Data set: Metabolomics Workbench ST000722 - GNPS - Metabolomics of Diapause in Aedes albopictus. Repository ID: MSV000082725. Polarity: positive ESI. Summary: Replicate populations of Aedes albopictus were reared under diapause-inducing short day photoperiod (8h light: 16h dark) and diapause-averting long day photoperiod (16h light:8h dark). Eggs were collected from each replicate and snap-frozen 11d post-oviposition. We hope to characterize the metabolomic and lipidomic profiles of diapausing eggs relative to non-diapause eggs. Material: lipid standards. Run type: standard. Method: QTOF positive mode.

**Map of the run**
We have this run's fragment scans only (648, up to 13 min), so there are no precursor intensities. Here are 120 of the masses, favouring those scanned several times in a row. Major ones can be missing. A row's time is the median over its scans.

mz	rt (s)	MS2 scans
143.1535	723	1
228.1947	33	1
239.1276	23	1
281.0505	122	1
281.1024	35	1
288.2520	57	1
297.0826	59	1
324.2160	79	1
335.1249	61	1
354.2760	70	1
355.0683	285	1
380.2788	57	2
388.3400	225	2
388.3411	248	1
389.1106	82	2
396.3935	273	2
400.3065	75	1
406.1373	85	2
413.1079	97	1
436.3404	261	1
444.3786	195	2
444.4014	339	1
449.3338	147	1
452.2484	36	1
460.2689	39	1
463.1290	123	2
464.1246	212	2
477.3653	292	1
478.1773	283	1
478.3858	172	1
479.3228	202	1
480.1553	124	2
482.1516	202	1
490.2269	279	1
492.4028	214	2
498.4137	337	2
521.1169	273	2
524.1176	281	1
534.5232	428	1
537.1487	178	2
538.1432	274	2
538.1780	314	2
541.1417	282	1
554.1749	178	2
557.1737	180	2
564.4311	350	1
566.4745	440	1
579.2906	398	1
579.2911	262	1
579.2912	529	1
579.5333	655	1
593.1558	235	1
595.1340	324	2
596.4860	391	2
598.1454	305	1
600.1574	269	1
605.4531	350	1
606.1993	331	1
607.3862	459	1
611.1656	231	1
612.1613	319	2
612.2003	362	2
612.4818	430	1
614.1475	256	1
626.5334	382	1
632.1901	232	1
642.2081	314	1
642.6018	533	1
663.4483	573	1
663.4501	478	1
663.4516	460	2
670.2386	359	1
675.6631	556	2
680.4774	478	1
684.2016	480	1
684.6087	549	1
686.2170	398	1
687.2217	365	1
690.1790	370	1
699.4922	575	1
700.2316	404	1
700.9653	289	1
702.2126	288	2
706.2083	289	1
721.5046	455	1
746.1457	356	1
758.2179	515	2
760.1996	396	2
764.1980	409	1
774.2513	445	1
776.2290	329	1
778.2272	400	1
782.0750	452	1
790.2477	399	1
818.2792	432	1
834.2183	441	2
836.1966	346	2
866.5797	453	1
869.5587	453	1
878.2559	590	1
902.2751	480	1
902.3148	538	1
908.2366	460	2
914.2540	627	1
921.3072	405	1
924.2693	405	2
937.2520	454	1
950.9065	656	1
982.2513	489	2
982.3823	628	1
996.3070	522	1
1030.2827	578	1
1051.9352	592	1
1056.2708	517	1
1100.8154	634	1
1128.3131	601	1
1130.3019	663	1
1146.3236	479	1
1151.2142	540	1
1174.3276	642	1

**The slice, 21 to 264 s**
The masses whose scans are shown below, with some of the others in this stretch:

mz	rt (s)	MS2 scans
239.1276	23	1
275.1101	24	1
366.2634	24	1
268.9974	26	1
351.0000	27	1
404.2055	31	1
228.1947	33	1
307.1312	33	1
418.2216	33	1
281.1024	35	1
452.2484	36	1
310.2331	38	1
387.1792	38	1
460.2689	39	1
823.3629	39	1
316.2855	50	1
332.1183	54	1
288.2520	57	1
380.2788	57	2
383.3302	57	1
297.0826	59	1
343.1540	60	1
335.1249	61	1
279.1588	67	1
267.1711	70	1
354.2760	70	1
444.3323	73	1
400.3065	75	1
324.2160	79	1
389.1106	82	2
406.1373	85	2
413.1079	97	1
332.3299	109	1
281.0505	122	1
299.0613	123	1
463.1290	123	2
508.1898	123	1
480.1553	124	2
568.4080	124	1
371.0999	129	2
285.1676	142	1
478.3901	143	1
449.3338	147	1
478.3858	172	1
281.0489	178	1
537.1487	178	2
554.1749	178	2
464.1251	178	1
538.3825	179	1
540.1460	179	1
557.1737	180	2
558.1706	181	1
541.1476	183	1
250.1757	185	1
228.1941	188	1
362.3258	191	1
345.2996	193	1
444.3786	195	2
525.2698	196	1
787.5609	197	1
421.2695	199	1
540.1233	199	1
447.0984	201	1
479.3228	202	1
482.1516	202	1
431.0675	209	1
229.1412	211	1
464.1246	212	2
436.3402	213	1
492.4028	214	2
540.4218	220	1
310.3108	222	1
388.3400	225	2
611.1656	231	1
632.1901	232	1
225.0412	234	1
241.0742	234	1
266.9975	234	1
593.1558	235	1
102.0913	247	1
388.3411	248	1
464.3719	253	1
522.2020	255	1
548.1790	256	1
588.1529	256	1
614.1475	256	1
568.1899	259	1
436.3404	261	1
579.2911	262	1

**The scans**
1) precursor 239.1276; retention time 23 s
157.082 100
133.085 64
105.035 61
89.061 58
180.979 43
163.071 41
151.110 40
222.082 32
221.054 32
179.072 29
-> Tentative composition C13H19O4+. The call may need more than this one scan.

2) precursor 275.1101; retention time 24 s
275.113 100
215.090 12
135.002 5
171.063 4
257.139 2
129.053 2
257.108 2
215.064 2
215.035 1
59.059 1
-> Precursor loses C2H4O2 to 215.090, C6H10O4 to 129.053.

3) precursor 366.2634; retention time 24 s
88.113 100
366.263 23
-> Ranked ion formulas (unconfirmed): C21H36NO4+, score 0.76. If right, neutral C21H35NO4, [M+H]+. Low-mass fragments fit 88.113 C5H14N+.

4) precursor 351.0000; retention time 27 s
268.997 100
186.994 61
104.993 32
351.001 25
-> Reads as salt cluster ion (C8H12O8Na5+). (p = 0.88)

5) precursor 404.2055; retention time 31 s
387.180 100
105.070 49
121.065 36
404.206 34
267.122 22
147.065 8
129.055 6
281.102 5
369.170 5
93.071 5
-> C22H30NO6+; most likely C22H26O6 as [M+NH4]+. No structure assigned. (p = 0.99).
Annotated peaks: 404.206 C22H30NO6+ precursor; 387.180 C22H27O6+; 369.170 C22H25O5+; 281.102 C14H17O6+; 267.122 C14H19O5+; 147.065 C6H11O4+; 129.055 C6H9O3+; 121.065 C8H9O+; 105.070 C8H9+
Chance of each structure for C22H26O6 [M+NH4]+: Cc1ccc(C2OC3COC(c4ccc(C)cc4)OC3C(C(O)CO)O2)cc1: 0.47; Cc1cccc(C2OC3COC(c4cccc(C)c4)OC3C(C(O)CO)O2)c1: 0.06; Cc1ccccc1C1OC2COC(c3ccccc3C)OC2C(C(O)CO)O1: 0.05; Cc1ccc(C2OCC(C3OC(c4ccc(C)cc4)OC3C(O)CO)O2)cc1: 0.04; something else: 0.38

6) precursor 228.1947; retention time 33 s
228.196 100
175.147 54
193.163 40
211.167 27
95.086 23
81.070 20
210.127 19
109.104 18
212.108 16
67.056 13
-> Precursor loses NH3 to 211.167. Low-mass fragments fit 95.086 C7H11+, 81.070 C6H9+.

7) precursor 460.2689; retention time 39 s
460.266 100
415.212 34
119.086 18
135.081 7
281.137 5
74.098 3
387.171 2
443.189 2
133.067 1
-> Tentative composition C26H38NO6+. (p = 0.59).
Annotated peaks: 460.266 C26H38NO6+ precursor; 415.212 C24H31O6+; 281.137 C15H21O5+; 135.081 C9H11O+; 119.086 C9H11+

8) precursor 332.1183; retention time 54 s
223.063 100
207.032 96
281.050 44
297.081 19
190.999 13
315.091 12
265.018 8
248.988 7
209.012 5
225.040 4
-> Reads as siloxane background ion. (p = 0.95)

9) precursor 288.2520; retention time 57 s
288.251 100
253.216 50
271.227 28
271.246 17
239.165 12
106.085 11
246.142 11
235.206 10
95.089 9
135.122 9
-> Ion formula C16H34NO3+; adduct and structure open. (p = 0.96).
Annotated peaks: 288.251 C16H34NO3+ precursor; 271.227 C16H31O3+; 253.216 C16H29O2+; 235.206 C16H27O+
Chance of each structure for C16H30O3 [M+NH4]+: 8-Oxohexadecanoic acid, CCCCCCCCC(=O)CCCCCCC(=O)O: 0.15; 10-keto palmitic acid, CCCCCCC(=O)CCCCCCCCC(=O)O: 0.10; something else: 0.75

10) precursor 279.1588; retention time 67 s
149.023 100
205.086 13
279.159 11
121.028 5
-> Tentatively Dibutyl phthalate, CCCCOC(=O)c1ccccc1C(=O)OCCCC or a related isomer (C16H22O4, [M+H]+). (p = 0.52). Likely class: Benzene and substituted derivatives.
Annotated peaks: 279.159 C16H23O4+ precursor; 205.086 C12H13O3+; 149.023 C8H5O3+; 121.028 C7H5O2+
Chance of each structure for C16H22O4 [M+H]+: Dibutyl phthalate, CCCCOC(=O)c1ccccc1C(=O)OCCCC: 0.41; Octyl hydrogen phthalate, CCCCCCCCOC(=O)c1ccccc1C(=O)O: 0.09; Butyl isobutyl phthalate, CCCCOC(=O)c1ccccc1C(=O)OCC(C)C: 0.09; Diisobutyl phthalate, CC(C)COC(=O)c1ccccc1C(=O)OCC(C)C: 0.07; something else: 0.34

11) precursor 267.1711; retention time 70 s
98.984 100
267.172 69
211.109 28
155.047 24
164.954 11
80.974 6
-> Tributyl phosphate, CCCCOP(=O)(OCCCC)OCCCC; C12H27O4P, [M+H]+. No standard was run. (p = 0.92). Likely class: Organic phosphoric acids and derivatives.
Annotated peaks: 267.172 C12H28O4P+ precursor; 211.109 C8H20O4P+; 155.047 C4H12O4P+; 98.984 H4O4P+; 80.974 H2O3P+
Chance of each structure for C12H27O4P [M+H]+: Tributyl phosphate, CCCCOP(=O)(OCCCC)OCCCC: 0.92; something else: 0.08

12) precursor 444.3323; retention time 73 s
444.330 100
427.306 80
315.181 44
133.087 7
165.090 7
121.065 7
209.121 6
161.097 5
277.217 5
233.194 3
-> Ion formula C24H46NO6+; adduct and structure open. (p = 1.00). Likely class: Benzene and substituted derivatives.
Annotated peaks: 444.330 C24H46NO6+ precursor; 427.306 C24H43O6+; 315.181 C16H27O6+; 165.090 C10H13O2+; 161.097 C11H13O+; 121.065 C8H9O+

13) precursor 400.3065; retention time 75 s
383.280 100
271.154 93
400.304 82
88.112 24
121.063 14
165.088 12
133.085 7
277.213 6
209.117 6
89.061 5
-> Ion formula C22H42NO5+; adduct and structure open. (p = 0.99). Likely class: Benzene and substituted derivatives.
Annotated peaks: 400.304 C22H42NO5+ precursor; 383.280 C22H39O5+; 271.154 C14H23O5+; 209.117 C12H17O3+

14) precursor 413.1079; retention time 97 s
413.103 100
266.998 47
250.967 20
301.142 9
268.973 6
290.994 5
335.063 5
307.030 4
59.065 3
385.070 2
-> Reads as siloxane background ion. (p = 0.95)

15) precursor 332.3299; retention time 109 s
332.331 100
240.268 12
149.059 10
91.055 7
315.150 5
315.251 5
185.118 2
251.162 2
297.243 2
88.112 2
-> Tentatively Benzyl-dimethyl-tetradecylammonium, CCCCCCCCCCCCCC[N+](C)(C)Cc1ccccc1 or a related isomer (C23H42N, [M]+).

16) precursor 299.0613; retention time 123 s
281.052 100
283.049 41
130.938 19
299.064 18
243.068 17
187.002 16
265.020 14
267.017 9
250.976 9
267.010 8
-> Reads as siloxane background ion. (p = 0.95)

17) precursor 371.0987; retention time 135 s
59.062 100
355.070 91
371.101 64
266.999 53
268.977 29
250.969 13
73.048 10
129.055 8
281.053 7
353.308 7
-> Reads as siloxane background ion. (p = 0.95)

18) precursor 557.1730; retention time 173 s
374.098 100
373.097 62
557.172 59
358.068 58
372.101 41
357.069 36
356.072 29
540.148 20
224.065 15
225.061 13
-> Ranked ion formulas (unconfirmed): C31H29N2O6S+, score 0.14; C23H33N4O8S2+, score 0.09. Precursor loses NH3 to 540.148.

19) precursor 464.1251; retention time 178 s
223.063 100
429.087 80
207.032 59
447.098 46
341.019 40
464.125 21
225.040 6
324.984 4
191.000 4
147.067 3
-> Reads as siloxane background ion. (p = 0.95)

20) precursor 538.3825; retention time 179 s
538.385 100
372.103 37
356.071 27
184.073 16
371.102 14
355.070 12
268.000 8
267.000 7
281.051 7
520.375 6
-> Lipid: LPC 19:0 (C27H56NO7P, [M+H]+).
Annotated peaks: 538.385 C27H57NO7P+ precursor; 520.375 C27H55NO6P+; 184.073 C5H15NO4P+

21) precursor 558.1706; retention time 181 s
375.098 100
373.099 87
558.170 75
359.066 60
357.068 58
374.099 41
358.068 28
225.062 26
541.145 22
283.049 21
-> Precursor loses NH3 to 541.145.

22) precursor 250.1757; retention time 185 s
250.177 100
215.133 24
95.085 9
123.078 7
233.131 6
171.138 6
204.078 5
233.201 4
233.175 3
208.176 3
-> Tentative composition C13H25NNaO2+. This ion alone may not settle the call.

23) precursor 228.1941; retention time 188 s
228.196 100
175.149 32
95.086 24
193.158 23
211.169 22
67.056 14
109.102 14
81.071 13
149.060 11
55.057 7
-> Ion formula C13H26NO2+; adduct and structure open. (p = 1.00). Likely class: Fatty Acyls.
Annotated peaks: 228.196 C13H26NO2+ precursor; 211.169 C13H23O2+; 193.158 C13H21O+; 175.149 C13H19+; 95.086 C7H11+; 81.071 C6H9+

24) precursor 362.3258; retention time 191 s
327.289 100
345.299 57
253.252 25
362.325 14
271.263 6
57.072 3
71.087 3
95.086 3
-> Likely the lipid MG 17:0 (C20H40O4, [M+NH4]+). (p = 0.83).
Annotated peaks: 362.325 C20H44NO4+ precursor; 345.299 C20H41O4+; 327.289 C20H39O3+; 271.263 C17H35O2+; 253.252 C17H33O+

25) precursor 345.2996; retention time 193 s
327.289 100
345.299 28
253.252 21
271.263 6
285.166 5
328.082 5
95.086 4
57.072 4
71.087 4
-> Comes out with scan 24, and the two masses fit one molecule, C20H40O4, as [M+NH4]+ there and [M+H]+ here. So this ion is probably C20H41O4+.
Annotated peaks: 345.299 C20H41O4+ precursor; 327.289 C20H39O3+; 271.263 C17H35O2+; 253.252 C17H33O+; 95.086 C7H11+

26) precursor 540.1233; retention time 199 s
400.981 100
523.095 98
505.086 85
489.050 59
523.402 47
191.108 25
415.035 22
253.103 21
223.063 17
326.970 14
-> Precursor loses H2O + NH3 to 505.086.

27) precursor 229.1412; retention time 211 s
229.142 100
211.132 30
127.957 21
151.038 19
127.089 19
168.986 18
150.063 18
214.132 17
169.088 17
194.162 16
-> Tentative composition C12H21O4+. The call may need more than this one scan.

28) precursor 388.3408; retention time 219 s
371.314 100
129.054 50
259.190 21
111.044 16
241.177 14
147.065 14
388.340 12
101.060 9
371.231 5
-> Ion formula C22H46NO4+; adduct and structure open. (p = 1.00). Likely class: Fatty Acyls.
Annotated peaks: 388.340 C22H46NO4+ precursor; 371.314 C22H43O4+; 259.190 C14H27O4+; 147.065 C6H11O4+; 129.054 C6H9O3+; 111.044 C6H7O2+; 101.060 C5H9O2+

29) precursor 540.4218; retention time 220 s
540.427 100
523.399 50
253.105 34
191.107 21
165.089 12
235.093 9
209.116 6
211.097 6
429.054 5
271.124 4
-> Tentative composition C31H58NO6+. (p = 0.69).
Annotated peaks: 540.427 C31H58NO6+ precursor; 523.399 C31H55O6+; 253.105 C13H17O5+; 211.097 C11H15O4+; 209.116 C12H17O3+; 191.107 C12H15O2+

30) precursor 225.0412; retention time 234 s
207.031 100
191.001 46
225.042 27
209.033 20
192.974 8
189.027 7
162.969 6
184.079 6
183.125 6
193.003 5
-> Reads as siloxane background ion. (p = 0.95)

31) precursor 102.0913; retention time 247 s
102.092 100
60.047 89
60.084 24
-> Tentative composition C5H12NO+.

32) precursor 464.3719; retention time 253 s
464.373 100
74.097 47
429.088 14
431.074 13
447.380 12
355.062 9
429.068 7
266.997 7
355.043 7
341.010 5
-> Tentative composition C28H50NO4+.

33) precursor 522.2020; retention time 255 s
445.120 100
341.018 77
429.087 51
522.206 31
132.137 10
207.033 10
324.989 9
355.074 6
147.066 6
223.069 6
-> Ion formula C18H36NO16+; adduct and structure open. (p = 1.00).
Annotated peaks: 522.206 C18H36NO16+ precursor; 445.120 C15H25O15+; 147.066 C6H11O4+; 132.137 C7H18NO+

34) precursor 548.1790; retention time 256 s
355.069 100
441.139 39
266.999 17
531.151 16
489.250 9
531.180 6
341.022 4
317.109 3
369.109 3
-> Reads as siloxane background ion. (p = 0.95)

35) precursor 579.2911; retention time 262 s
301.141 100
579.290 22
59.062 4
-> Ion formula C32H44NaO8+; adduct and structure open. (p = 0.95)

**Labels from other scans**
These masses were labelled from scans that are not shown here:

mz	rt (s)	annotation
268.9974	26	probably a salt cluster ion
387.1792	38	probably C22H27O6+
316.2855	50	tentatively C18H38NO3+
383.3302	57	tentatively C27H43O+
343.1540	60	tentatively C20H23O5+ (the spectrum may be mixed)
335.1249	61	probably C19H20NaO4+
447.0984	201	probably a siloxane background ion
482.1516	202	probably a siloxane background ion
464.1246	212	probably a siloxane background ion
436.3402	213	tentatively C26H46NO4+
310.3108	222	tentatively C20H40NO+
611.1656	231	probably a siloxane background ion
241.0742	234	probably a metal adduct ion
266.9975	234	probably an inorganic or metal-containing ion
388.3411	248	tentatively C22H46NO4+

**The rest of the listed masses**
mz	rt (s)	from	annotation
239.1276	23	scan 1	tentatively C13H19O4+
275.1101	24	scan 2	not assigned
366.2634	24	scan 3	not assigned
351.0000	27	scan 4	probably a salt cluster ion
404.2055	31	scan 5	probably C22H26O6 [M+NH4]+
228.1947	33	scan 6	not assigned
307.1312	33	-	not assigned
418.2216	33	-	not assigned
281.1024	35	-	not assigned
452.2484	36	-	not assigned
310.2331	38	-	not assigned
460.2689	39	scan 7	tentatively C26H38NO6+
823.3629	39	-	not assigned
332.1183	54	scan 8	probably a siloxane background ion
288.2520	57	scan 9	C16H34NO3+
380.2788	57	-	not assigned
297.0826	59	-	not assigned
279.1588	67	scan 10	tentatively Dibutyl phthalate or an isomer, C16H22O4 [M+H]+, usually a lab contaminant
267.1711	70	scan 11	Tributyl phosphate, C12H27O4P [M+H]+, usually a lab contaminant
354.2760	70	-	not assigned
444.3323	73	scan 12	C24H46NO6+
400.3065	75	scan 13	C22H42NO5+
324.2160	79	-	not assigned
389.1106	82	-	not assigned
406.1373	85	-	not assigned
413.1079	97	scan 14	probably a siloxane background ion
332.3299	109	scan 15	tentatively Benzyl-dimethyl-tetradecylammonium or an isomer, C23H42N [M]+, usually a lab contaminant
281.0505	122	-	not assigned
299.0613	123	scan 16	probably a siloxane background ion
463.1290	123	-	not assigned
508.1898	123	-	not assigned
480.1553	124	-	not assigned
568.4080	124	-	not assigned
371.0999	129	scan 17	probably a siloxane background ion
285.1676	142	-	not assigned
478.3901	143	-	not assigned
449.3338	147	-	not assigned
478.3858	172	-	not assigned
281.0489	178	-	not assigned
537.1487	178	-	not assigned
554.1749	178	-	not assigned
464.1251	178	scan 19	probably a siloxane background ion
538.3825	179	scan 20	LPC 19:0, C27H56NO7P [M+H]+
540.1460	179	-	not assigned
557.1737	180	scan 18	not assigned
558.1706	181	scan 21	not assigned
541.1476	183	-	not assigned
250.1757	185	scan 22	tentatively C13H25NNaO2+
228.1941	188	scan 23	C13H26NO2+
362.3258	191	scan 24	likely MG 17:0, C20H40O4 [M+NH4]+
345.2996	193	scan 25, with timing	probably [M+H]+ of the molecule that gives 362.3258 (likely MG 17:0)
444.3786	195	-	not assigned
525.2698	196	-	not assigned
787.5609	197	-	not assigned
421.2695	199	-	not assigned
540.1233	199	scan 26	not assigned
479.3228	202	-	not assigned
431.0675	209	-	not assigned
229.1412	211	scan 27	tentatively C12H21O4+
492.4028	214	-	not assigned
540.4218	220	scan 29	tentatively C31H58NO6+
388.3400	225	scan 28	C22H46NO4+
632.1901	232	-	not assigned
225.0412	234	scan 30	probably a siloxane background ion
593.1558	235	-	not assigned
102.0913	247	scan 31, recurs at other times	tentatively C5H12NO+ (perhaps background, or a peak's tail)
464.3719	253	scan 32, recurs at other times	tentatively C28H50NO4+ (perhaps background, or a peak's tail)
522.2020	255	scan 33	C18H36NO16+
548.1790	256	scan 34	probably a siloxane background ion
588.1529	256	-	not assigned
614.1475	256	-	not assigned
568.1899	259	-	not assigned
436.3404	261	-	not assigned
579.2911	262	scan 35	C32H44NaO8+

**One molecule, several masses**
- At 191 s, 2 masses probably come from one molecule, likely MG 17:0 (C20H40O4): 362.3258 [M+NH4]+ and 345.2996 [M+H]+.